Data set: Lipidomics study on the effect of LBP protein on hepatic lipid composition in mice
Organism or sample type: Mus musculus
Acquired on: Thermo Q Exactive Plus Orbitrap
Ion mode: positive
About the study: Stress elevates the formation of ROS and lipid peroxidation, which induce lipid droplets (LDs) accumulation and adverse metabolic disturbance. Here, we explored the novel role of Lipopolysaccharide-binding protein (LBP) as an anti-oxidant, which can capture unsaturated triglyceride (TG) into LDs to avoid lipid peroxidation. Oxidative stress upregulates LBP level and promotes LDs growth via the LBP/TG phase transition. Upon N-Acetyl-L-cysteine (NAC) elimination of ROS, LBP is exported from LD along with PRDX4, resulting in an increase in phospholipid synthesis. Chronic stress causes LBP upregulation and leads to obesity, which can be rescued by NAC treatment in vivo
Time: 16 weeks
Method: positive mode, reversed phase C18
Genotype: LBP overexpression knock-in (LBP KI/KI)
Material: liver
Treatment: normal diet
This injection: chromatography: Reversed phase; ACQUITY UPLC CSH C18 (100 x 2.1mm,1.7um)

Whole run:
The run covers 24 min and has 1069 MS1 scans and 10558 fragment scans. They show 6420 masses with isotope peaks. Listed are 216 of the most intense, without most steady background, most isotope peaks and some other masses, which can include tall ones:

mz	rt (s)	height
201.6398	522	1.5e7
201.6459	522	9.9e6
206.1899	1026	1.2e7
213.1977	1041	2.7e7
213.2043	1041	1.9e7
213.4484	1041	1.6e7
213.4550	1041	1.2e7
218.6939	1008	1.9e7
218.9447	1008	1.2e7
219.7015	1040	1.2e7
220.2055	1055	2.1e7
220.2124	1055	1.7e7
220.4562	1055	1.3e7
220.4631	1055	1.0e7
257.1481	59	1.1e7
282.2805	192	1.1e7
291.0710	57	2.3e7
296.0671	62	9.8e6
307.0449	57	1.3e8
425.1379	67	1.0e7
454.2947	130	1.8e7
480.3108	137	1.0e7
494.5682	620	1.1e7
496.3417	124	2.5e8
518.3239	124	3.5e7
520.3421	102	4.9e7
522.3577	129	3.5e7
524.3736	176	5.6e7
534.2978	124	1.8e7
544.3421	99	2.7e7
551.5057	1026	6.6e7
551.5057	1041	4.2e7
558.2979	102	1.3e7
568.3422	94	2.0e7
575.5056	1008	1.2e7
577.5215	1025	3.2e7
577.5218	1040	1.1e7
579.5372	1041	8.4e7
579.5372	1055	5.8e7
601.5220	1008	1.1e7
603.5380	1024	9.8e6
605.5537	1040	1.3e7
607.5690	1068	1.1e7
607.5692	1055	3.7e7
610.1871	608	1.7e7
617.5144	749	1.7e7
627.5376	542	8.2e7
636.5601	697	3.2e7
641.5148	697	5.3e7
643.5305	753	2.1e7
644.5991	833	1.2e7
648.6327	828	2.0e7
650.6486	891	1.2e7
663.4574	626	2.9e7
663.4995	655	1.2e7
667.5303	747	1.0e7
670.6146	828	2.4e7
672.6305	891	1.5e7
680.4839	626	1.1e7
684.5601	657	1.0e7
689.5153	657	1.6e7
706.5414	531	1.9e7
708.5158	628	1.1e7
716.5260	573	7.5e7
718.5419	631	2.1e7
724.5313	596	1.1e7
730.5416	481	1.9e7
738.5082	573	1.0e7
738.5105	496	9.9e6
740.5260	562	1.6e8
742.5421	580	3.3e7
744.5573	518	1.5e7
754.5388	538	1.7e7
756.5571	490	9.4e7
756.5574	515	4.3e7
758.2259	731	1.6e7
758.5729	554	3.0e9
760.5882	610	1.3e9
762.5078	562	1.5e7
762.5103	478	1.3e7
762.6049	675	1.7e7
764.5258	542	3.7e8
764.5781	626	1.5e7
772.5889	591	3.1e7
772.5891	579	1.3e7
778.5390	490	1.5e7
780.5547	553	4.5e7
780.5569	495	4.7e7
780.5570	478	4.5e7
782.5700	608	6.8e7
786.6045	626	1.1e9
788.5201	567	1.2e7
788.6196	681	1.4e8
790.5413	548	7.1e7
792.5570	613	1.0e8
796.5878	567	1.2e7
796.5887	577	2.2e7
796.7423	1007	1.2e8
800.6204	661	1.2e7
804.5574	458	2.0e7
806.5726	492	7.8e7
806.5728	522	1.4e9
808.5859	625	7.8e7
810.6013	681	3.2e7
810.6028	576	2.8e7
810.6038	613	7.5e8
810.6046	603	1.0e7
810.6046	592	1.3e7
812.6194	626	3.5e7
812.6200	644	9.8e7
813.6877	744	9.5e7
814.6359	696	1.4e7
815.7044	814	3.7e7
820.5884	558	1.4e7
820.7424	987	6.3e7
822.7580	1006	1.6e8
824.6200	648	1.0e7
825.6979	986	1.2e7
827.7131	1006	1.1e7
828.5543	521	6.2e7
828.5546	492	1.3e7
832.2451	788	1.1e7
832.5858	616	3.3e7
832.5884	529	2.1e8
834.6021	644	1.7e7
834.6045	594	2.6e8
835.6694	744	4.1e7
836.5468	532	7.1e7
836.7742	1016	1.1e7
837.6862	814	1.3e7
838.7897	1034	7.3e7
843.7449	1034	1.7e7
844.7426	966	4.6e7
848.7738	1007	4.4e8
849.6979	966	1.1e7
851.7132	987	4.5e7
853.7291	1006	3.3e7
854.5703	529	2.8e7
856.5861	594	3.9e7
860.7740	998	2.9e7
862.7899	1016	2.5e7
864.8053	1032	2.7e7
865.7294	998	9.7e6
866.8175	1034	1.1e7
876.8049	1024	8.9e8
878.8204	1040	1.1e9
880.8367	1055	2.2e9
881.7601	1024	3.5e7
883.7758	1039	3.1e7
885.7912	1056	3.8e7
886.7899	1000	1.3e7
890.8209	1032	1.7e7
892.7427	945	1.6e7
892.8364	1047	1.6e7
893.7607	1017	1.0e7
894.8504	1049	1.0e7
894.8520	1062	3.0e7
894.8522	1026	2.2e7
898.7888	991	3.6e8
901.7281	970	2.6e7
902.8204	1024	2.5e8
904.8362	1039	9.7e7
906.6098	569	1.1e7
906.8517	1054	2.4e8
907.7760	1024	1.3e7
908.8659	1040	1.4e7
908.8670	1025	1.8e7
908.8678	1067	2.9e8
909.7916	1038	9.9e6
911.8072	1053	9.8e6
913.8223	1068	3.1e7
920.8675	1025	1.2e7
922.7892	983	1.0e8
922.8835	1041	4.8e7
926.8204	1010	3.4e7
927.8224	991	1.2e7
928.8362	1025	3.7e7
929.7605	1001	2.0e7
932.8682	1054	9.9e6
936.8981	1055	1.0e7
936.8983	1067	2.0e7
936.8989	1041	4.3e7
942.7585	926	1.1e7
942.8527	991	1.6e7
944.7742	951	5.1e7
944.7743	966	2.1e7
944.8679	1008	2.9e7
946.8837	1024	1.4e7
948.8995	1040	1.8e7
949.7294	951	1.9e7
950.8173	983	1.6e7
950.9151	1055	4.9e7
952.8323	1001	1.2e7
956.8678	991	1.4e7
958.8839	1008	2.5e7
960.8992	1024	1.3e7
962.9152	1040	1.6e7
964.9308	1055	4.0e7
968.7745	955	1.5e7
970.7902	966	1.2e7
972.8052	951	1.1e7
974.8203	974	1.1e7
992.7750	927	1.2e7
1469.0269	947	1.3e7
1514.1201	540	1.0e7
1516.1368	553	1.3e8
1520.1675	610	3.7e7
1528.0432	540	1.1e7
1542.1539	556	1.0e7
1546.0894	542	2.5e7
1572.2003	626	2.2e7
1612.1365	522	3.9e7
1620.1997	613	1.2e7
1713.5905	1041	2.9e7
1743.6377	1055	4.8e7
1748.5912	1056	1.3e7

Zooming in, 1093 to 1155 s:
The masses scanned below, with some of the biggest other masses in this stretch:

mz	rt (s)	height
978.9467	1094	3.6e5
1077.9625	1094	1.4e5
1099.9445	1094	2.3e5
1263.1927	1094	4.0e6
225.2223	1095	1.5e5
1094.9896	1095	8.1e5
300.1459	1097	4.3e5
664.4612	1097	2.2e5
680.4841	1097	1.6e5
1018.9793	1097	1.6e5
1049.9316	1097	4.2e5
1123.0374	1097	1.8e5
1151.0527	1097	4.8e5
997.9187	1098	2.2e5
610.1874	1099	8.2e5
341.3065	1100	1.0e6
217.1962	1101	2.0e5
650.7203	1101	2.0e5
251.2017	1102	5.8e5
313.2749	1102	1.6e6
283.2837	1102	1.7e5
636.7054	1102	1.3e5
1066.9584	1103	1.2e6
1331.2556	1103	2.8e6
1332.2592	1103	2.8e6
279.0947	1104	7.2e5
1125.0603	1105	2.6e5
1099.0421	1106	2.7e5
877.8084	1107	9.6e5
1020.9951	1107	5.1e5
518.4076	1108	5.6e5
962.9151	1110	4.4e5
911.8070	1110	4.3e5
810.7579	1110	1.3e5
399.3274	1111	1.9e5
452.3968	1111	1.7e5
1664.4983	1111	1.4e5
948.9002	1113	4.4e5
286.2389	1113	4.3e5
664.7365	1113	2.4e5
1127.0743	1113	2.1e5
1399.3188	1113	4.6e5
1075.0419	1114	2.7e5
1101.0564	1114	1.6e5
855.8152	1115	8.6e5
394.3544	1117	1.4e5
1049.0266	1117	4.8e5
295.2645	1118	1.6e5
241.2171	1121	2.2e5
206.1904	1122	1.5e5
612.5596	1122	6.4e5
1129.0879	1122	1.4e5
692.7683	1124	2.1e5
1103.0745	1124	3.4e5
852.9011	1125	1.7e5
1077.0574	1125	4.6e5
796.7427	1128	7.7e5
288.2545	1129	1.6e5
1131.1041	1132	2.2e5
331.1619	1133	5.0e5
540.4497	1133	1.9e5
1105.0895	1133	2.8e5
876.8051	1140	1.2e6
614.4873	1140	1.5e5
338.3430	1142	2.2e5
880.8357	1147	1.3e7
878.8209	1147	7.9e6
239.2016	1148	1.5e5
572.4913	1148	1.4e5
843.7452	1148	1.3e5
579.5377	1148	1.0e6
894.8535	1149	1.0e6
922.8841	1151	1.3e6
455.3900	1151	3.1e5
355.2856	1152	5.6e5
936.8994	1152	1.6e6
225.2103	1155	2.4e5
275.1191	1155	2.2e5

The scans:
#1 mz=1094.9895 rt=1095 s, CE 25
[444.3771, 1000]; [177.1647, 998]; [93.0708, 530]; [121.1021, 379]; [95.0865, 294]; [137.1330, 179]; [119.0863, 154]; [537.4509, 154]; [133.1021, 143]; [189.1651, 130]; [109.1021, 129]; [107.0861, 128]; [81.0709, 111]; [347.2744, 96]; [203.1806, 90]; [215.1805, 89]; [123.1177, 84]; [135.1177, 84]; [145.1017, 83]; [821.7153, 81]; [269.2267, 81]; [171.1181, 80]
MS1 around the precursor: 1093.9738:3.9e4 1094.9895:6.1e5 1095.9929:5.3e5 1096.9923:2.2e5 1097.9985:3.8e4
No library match. Formula: undetermined. Small ions: 171.1181 C13H15+, 135.1177 C10H15+, 133.1021 C10H13+, 123.1177 C9H15+, 121.1021 C9H13+, 119.0863 C9H11+, 109.1021 C8H13+, 107.0861 C8H11+, 95.0865 C7H11+, 93.0708 C7H9+, 81.0709 C6H9+.

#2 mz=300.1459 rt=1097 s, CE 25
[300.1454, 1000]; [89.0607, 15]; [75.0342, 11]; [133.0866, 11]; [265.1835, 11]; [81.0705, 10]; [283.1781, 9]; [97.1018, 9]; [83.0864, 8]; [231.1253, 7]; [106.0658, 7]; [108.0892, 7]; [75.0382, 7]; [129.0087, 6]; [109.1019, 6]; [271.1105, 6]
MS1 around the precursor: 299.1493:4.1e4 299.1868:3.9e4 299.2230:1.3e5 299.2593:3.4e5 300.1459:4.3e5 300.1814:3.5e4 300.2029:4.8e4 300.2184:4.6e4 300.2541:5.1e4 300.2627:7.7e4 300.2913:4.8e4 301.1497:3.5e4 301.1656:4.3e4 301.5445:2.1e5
Ion formula probably C14H22NO6+. This spectrum alone may not be enough to confirm it. (p = 0.68).
Peak formulas, by exact mass: 300.1454 C14H22NO6+ precursor; 231.1253 C11H19O5+ loss of C3H3NO; 133.0866 C6H13O3+; 109.1019 C8H13+; 106.0658 C7H8N+; 97.1018 C7H13+; 89.0607 C4H9O2+; 83.0864 C6H11+; 81.0705 C6H9+

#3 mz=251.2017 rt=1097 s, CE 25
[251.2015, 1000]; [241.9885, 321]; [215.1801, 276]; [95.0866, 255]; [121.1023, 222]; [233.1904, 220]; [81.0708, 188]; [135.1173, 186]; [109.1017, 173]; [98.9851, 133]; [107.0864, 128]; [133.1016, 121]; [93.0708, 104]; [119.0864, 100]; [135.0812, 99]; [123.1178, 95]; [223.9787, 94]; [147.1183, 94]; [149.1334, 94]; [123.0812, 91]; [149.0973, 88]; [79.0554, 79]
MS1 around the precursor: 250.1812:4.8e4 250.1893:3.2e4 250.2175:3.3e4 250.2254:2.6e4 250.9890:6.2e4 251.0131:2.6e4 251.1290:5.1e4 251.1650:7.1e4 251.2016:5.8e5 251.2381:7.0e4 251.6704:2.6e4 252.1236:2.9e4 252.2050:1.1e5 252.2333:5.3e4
The ion is C16H27O2+. (p = 1.00).
Peak formulas, by exact mass: 251.2015 C16H27O2+ precursor; 149.1334 C11H17+; 149.0973 C10H13O+; 147.1183 C11H15+; 135.1173 C10H15+; 135.0812 C9H11O+; 133.1016 C10H13+; 123.1178 C9H15+; 123.0812 C8H11O+; 121.1023 C9H13+; 119.0864 C9H11+; 109.1017 C8H13+; 107.0864 C8H11+; 95.0866 C7H11+; 93.0708 C7H9+; 81.0708 C6H9+; 79.0554 C6H7+

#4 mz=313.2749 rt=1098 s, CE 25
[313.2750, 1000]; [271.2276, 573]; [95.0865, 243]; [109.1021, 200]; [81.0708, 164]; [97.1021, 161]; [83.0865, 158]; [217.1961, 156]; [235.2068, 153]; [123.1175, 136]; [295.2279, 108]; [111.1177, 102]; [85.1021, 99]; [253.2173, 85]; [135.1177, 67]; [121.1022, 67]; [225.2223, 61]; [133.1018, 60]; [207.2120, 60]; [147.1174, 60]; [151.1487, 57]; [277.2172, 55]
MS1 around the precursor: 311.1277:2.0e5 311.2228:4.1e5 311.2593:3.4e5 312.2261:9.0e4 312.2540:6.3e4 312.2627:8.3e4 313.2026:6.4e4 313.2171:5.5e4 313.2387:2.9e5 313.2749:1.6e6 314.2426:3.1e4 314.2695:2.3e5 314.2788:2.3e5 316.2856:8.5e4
The ion is C19H37O3+. May be an in-source fragment. (p = 0.99).
Peak formulas, by exact mass: 313.2750 C19H37O3+ precursor; 235.2068 C16H27O+; 225.2223 C15H29O+ loss of C4H8O2; 217.1961 C16H25+; 207.2120 C15H27+; 151.1487 C11H19+; 147.1174 C11H15+; 135.1177 C10H15+; 133.1018 C10H13+; 123.1175 C9H15+; 121.1022 C9H13+; 111.1177 C8H15+; 109.1021 C8H13+; 97.1021 C7H13+; 95.0865 C7H11+; 85.1021 C6H13+; 83.0865 C6H11+; 81.0708 C6H9+

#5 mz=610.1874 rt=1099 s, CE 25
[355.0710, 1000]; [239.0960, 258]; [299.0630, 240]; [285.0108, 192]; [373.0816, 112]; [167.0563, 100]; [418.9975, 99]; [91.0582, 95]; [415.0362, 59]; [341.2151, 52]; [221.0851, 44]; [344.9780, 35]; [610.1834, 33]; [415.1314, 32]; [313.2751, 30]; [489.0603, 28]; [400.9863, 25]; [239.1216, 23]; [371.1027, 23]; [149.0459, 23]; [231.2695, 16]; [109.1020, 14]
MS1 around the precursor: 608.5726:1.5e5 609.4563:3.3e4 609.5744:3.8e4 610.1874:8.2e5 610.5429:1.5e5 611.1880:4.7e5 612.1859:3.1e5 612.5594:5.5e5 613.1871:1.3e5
Reads as siloxane background ion. (p = 0.95)

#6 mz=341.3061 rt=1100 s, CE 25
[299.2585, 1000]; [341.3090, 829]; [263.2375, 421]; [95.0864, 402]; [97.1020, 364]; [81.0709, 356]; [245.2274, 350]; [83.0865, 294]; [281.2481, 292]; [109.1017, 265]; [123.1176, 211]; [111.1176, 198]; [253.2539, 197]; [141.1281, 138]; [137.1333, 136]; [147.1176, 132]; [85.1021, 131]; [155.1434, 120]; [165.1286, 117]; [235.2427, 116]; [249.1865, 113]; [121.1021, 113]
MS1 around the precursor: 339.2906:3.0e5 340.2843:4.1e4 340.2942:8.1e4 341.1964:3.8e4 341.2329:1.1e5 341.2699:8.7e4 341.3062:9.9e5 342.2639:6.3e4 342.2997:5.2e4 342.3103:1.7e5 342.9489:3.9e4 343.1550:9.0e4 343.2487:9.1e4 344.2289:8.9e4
The ion is C21H41O3+. May be an in-source fragment. (p = 0.99).
Peak formulas, by exact mass: 341.3090 C21H41O3+ precursor; 253.2539 C17H33O+ loss of C4H8O2; 165.1286 C11H17O+; 155.1434 C10H19O+; 147.1176 C11H15+; 141.1281 C9H17O+; 137.1333 C10H17+; 123.1176 C9H15+; 121.1021 C9H13+; 111.1176 C8H15+; 109.1017 C8H13+; 97.1020 C7H13+; 95.0864 C7H11+; 85.1021 C6H13+; 83.0865 C6H11+; 81.0709 C6H9+

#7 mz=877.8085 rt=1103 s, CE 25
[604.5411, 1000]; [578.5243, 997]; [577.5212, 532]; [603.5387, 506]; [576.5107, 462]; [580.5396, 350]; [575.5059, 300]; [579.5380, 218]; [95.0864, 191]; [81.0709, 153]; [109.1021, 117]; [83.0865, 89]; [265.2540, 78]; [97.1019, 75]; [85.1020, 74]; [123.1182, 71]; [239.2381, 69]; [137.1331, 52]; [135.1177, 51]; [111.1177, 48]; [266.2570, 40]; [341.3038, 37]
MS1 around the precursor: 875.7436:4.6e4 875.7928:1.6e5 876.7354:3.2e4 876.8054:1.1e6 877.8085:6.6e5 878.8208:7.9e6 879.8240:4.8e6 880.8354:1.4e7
The ion is C55H106NO6+. What was isolated is the M+1 isotope of that ion.

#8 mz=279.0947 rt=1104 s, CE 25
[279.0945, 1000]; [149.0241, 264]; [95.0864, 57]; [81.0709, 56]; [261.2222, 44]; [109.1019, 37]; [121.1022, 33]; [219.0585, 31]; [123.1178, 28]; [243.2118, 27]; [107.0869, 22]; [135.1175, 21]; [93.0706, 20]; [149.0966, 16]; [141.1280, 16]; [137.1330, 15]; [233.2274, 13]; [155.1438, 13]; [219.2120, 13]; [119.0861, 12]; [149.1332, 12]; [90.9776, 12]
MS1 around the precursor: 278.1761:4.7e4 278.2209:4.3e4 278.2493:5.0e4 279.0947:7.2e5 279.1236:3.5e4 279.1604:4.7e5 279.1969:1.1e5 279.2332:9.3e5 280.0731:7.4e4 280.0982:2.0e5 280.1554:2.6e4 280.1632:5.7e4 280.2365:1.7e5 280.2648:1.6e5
Ion formula probably C18H16OP+. The spectrum may be mixed.

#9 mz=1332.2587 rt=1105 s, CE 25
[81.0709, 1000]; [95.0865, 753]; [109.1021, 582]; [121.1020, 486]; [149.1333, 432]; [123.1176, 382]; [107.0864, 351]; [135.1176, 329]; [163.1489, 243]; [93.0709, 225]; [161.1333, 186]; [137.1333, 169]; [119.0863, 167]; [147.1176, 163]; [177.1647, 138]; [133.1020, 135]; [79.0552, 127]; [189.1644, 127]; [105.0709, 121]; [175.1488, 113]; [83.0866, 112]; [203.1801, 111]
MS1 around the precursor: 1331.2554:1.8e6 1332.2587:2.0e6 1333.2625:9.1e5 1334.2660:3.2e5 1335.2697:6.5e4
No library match. Formula: undetermined. Small ions: 163.1489 C12H19+, 161.1333 C12H17+, 149.1333 C11H17+, 147.1176 C11H15+, 137.1333 C10H17+, 135.1176 C10H15+, 133.1020 C10H13+, 123.1176 C9H15+, 121.1020 C9H13+, 119.0863 C9H11+, 109.1021 C8H13+, 107.0864 C8H11+, 105.0709 C8H9+, 95.0865 C7H11+, 93.0709 C7H9+, 83.0866 C6H11+, 81.0709 C6H9+, 79.0552 C6H7+.

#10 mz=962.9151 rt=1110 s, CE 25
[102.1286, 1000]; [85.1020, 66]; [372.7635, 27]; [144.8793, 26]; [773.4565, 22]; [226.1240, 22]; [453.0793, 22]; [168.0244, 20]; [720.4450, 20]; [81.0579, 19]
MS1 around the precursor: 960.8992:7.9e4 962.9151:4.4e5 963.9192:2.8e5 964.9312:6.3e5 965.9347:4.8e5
Ion formula probably C61H120NO6+. (p = 0.82).
Peak formulas, by exact mass: 85.1020 C6H13+

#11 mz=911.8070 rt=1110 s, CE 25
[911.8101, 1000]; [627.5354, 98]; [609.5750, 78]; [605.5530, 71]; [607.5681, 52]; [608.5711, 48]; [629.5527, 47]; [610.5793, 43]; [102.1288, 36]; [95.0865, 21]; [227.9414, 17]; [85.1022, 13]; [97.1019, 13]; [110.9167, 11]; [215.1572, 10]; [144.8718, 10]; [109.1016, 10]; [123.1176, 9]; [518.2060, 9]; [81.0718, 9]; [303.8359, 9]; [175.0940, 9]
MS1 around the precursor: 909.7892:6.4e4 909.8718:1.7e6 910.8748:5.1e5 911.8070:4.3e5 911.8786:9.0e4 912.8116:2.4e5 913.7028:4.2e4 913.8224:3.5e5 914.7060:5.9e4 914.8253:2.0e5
Ion formula probably C57H108NaO6+.
Peak formulas, by exact mass: 911.8101 C57H108NaO6+ precursor; 629.5527 C39H74NaO4+; 627.5354 C39H72NaO4+; 607.5681 C37H76NaO4+; 605.5530 C37H74NaO4+; 123.1176 C9H15+; 109.1016 C8H13+; 97.1019 C7H13+; 95.0865 C7H11+; 85.1022 C6H13+

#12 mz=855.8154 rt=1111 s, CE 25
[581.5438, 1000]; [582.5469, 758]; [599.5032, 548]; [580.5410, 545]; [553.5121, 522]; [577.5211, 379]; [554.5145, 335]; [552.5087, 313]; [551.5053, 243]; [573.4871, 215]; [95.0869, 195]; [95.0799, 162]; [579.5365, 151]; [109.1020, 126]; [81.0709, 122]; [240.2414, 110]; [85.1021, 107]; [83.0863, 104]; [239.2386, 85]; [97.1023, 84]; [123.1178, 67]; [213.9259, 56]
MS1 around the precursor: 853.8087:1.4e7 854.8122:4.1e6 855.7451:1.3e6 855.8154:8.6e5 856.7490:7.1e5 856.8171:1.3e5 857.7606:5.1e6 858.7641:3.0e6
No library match. Formula: undetermined. Small ions: 123.1178 C9H15+, 109.1020 C8H13+, 97.1023 C7H13+, 95.0869 C7H11+, 85.1021 C6H13+, 83.0863 C6H11+, 81.0709 C6H9+. The spectrum may be mixed.

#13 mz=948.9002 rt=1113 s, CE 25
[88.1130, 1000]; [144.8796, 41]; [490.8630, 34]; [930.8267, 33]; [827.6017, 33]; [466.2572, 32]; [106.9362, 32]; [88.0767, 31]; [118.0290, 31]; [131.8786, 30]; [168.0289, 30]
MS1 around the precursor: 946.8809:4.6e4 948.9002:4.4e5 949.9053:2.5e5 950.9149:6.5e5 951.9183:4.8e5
Ion formula probably C60H118NO6+. (p = 0.81)

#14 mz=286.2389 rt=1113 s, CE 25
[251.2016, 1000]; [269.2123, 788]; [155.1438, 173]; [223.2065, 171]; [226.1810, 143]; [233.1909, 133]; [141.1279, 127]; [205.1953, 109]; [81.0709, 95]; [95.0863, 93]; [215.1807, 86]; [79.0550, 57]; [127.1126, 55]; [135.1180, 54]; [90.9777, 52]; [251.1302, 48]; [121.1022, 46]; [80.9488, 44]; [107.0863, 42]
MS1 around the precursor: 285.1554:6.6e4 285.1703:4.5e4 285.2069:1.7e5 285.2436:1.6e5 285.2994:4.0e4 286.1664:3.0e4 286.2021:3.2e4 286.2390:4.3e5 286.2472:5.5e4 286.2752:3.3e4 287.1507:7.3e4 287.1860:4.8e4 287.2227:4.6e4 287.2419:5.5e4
C16H32NO3+; most likely C16H28O3 as [M+NH4]+. No structure assigned.

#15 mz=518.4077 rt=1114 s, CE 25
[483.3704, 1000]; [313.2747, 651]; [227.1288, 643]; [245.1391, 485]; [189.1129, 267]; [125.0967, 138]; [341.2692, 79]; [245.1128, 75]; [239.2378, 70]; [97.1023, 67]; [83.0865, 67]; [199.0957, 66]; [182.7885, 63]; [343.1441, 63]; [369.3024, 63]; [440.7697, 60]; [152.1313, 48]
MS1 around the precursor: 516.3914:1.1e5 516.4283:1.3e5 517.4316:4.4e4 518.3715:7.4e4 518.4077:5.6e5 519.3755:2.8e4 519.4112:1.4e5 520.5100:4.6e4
Ion formula probably C28H56NO7+.
Peak formulas, by exact mass: 483.3704 C28H51O6+ loss of H2O + NH3; 369.3024 C22H41O4+; 227.1288 C12H19O4+; 189.1129 C9H17O4+; 125.0967 C8H13O+; 97.1023 C7H13+; 83.0865 C6H11+

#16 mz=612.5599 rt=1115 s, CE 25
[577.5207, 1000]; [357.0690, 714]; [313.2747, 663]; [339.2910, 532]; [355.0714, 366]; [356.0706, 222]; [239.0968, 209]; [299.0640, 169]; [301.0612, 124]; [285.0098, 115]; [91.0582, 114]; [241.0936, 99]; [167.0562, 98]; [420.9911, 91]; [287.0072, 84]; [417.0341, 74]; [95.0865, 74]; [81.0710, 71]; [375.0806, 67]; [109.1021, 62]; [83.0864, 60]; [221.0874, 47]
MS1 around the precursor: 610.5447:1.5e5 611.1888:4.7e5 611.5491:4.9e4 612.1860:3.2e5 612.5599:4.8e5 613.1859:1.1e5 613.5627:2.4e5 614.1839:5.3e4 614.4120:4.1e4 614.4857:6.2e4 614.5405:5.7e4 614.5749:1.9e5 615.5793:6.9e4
The ion is C37H74NO5+.

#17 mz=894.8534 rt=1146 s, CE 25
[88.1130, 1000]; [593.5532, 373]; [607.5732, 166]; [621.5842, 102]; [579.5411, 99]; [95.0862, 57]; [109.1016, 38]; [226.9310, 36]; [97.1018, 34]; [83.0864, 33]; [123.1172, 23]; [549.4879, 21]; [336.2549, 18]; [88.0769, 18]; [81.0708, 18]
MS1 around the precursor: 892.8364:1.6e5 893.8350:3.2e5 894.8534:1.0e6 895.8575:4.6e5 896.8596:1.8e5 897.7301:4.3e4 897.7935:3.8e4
The ion is C56H112NO6+. (p = 0.99).
Peak formulas, by exact mass: 607.5732 C39H75O4+; 593.5532 C38H73O4+; 579.5411 C37H71O4+; 95.0862 C7H11+

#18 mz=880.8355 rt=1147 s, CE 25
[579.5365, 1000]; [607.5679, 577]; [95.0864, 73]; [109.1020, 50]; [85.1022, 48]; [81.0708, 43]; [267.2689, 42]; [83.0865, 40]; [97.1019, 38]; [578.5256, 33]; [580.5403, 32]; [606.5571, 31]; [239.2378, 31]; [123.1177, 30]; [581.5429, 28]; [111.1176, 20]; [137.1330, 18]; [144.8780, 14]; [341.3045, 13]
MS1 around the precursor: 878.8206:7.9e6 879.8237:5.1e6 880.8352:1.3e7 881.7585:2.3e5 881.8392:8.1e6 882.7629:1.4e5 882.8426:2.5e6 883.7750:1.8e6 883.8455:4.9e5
Lipid: TG 52:0 (C55H106O6, [M+NH4]+).
Peak formulas, by exact mass: 109.1020 C8H13+; 95.0864 C7H11+; 85.1022 C6H13+; 81.0708 C6H9+

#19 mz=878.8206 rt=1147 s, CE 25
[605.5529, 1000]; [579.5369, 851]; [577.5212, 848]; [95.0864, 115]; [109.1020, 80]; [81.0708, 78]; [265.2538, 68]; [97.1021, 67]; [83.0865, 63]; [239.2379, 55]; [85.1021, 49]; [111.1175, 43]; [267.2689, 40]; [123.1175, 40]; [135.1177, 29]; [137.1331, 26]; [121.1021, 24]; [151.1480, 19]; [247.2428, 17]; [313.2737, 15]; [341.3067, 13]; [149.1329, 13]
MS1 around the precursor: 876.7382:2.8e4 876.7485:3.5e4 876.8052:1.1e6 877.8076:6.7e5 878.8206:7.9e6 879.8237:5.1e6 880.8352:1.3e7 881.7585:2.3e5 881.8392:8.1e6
[M+NH4]+ of TG 52:1, C55H104O6 (rule-based lipid annotation).
Peak formulas, by exact mass: 111.1175 C8H15+; 109.1020 C8H13+; 97.1021 C7H13+; 95.0864 C7H11+; 85.1021 C6H13+; 83.0865 C6H11+; 81.0708 C6H9+

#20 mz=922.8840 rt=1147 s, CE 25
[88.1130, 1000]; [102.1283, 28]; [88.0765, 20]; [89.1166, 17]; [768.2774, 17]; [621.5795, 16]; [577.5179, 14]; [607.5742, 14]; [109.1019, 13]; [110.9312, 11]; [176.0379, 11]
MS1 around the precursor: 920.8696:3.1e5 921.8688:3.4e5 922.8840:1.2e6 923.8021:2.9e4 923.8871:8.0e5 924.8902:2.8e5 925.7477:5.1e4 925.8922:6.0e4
The ion is C58H116NO6+. (p = 0.97)

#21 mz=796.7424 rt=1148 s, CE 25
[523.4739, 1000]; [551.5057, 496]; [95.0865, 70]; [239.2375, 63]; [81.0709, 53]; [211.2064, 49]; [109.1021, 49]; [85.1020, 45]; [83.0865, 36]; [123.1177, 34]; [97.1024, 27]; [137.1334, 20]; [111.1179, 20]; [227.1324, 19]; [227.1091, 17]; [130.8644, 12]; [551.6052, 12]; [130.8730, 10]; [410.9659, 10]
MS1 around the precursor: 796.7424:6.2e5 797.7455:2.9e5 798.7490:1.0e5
triacylglycerol; TG 46:0; C49H94O6; [M+NH4]+.
Peak formulas, by exact mass: 109.1021 C8H13+; 95.0865 C7H11+; 85.1020 C6H13+; 81.0709 C6H9+

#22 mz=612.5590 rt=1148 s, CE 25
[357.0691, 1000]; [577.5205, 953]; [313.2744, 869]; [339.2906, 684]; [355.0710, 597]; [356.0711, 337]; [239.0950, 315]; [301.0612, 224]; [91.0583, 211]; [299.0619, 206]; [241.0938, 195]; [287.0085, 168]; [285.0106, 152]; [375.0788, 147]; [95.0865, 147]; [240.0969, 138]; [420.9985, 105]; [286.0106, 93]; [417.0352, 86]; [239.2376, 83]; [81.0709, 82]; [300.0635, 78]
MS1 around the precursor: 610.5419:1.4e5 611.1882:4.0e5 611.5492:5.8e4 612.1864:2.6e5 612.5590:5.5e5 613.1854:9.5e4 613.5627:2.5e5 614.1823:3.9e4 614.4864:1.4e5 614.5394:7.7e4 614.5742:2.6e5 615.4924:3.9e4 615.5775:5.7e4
diacylglycerol; DG 16:0_18:1; C37H70O5; [M+NH4]+.
Peak formulas, by exact mass: 95.0865 C7H11+; 81.0709 C6H9+

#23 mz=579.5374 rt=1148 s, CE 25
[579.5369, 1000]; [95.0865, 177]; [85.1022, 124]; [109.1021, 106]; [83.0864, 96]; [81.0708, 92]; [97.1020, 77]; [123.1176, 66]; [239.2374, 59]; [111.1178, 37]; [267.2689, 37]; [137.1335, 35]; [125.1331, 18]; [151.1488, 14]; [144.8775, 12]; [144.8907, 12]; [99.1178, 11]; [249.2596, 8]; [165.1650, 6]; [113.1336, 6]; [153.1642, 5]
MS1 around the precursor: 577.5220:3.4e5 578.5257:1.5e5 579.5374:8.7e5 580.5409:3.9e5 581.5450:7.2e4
The ion is C37H71O4+. (p = 0.99).
Peak formulas, by exact mass: 579.5369 C37H71O4+ precursor; 249.2596 C18H33+; 151.1488 C11H19+; 137.1335 C10H17+; 125.1331 C9H17+; 123.1176 C9H15+; 111.1178 C8H15+; 109.1021 C8H13+; 99.1178 C7H15+; 97.1020 C7H13+; 95.0865 C7H11+; 85.1022 C6H13+; 83.0864 C6H11+; 81.0708 C6H9+

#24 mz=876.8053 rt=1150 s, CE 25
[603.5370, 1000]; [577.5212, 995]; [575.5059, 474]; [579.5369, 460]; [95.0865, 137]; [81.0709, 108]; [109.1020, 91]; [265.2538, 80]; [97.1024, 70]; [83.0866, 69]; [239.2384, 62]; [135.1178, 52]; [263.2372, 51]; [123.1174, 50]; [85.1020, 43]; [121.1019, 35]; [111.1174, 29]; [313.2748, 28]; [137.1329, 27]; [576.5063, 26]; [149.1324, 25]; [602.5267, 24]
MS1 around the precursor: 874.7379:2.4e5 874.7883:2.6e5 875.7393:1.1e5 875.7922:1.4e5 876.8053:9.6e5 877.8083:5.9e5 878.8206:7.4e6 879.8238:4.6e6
[M+NH4]+ of TG 52:2, C55H102O6 (rule-based lipid annotation).
Peak formulas, by exact mass: 239.2384 C16H31O+; 135.1178 C10H15+; 123.1174 C9H15+; 109.1020 C8H13+; 97.1024 C7H13+; 95.0865 C7H11+; 85.1020 C6H13+; 83.0866 C6H11+; 81.0709 C6H9+

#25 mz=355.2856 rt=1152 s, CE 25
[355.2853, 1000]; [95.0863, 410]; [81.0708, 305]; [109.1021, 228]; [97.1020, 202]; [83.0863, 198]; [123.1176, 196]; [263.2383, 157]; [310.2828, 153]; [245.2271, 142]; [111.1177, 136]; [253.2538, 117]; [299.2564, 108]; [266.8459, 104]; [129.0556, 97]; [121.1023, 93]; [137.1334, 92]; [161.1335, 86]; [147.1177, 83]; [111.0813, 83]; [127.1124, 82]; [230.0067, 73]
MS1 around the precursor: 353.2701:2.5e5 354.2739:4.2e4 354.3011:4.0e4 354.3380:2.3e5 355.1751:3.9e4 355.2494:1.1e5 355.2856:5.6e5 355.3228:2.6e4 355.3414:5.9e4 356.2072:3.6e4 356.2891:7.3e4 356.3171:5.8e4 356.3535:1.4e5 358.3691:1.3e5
The ion is C21H39O4+. (p = 0.99).
Peak formulas, by exact mass: 355.2853 C21H39O4+ precursor; 263.2383 C18H31O+ loss of C3H8O3; 253.2538 C17H33O+; 161.1335 C12H17+; 147.1177 C11H15+; 137.1334 C10H17+; 129.0556 C6H9O3+; 127.1124 C8H15O+; 123.1176 C9H15+; 121.1023 C9H13+; 111.1177 C8H15+; 111.0813 C7H11O+; 109.1021 C8H13+; 97.1020 C7H13+; 95.0863 C7H11+; 83.0863 C6H11+; 81.0708 C6H9+

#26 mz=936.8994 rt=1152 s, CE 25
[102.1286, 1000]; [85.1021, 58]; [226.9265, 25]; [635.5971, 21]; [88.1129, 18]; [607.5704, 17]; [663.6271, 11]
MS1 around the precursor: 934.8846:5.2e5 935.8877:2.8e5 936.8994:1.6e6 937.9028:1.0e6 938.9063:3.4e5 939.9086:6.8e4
The ion is C59H118NO6+. (p = 0.99).
Peak formulas, by exact mass: 85.1021 C6H13+

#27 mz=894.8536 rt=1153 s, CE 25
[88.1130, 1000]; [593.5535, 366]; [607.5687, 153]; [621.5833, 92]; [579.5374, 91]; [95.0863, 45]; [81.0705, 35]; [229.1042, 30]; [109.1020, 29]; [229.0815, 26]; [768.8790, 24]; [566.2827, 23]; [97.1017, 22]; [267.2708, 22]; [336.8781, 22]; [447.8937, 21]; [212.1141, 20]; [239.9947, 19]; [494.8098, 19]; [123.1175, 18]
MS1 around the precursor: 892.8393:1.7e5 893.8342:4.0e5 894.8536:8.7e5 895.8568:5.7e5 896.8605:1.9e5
The ion is C56H112NO6+. (p = 0.99).
Peak formulas, by exact mass: 593.5535 C38H73O4+; 95.0863 C7H11+

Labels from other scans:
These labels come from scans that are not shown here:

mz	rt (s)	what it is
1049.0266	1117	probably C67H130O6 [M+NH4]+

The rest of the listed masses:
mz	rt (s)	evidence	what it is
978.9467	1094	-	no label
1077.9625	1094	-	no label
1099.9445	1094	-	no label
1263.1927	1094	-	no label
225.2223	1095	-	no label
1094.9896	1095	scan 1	no label
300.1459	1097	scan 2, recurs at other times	tentatively C14H22NO6+ (perhaps background, or a peak's tail)
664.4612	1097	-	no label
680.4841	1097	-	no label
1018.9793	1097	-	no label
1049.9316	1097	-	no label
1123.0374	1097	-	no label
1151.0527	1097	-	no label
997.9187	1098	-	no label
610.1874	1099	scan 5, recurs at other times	probably a siloxane background ion (perhaps background, or a peak's tail)
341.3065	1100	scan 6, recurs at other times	C21H41O3+ (perhaps background, or a peak's tail)
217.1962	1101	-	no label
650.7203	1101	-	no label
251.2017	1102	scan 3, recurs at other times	C16H27O2+ (perhaps background, or a peak's tail)
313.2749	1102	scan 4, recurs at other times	C19H37O3+ (perhaps background, or a peak's tail)
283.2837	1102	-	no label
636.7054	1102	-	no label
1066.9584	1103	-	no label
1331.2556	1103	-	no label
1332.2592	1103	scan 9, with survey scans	probably an isotope peak of 1331.2556
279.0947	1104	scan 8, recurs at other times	tentatively C18H16OP+ (the spectrum may be mixed) (perhaps background, or a peak's tail)
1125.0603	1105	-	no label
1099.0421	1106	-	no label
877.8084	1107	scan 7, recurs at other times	perhaps an isotope peak of C55H106NO6+ (perhaps background, or a peak's tail)
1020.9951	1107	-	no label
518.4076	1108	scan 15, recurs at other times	tentatively C28H56NO7+ (perhaps background, or a peak's tail)
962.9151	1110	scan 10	tentatively C61H120NO6+
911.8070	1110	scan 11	tentatively C57H108NaO6+
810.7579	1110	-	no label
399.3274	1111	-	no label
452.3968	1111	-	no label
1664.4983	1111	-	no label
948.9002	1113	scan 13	tentatively C60H118NO6+
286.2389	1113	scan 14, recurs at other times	probably C16H28O3 [M+NH4]+ (perhaps background, or a peak's tail)
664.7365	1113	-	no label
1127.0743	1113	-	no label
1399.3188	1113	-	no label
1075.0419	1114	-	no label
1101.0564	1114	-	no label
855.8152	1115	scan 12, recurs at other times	no label (perhaps background, or a peak's tail)
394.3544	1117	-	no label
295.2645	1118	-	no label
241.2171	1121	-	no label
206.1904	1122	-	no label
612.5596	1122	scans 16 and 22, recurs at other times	DG 16:0_18:1, C37H70O5 [M+NH4]+ (perhaps background, or a peak's tail)
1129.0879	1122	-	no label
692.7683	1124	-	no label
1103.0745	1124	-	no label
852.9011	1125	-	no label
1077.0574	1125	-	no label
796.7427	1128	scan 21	TG 46:0, C49H94O6 [M+NH4]+
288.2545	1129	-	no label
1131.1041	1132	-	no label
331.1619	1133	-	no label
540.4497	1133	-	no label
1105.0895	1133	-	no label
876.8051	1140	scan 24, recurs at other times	TG 52:2, C55H102O6 [M+NH4]+ (perhaps background, or a peak's tail)
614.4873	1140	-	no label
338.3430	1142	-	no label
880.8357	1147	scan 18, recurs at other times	TG 52:0, C55H106O6 [M+NH4]+ (perhaps background, or a peak's tail)
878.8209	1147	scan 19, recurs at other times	TG 52:1, C55H104O6 [M+NH4]+ (perhaps background, or a peak's tail)
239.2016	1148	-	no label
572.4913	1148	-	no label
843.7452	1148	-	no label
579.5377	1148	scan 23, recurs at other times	C37H71O4+ (perhaps background, or a peak's tail)
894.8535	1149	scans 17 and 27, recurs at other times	C56H112NO6+ (perhaps background, or a peak's tail)
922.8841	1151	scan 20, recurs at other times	C58H116NO6+ (perhaps background, or a peak's tail)
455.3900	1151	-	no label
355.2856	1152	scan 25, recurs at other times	C21H39O4+ (perhaps background, or a peak's tail)
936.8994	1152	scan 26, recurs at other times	C59H118NO6+ (perhaps background, or a peak's tail)
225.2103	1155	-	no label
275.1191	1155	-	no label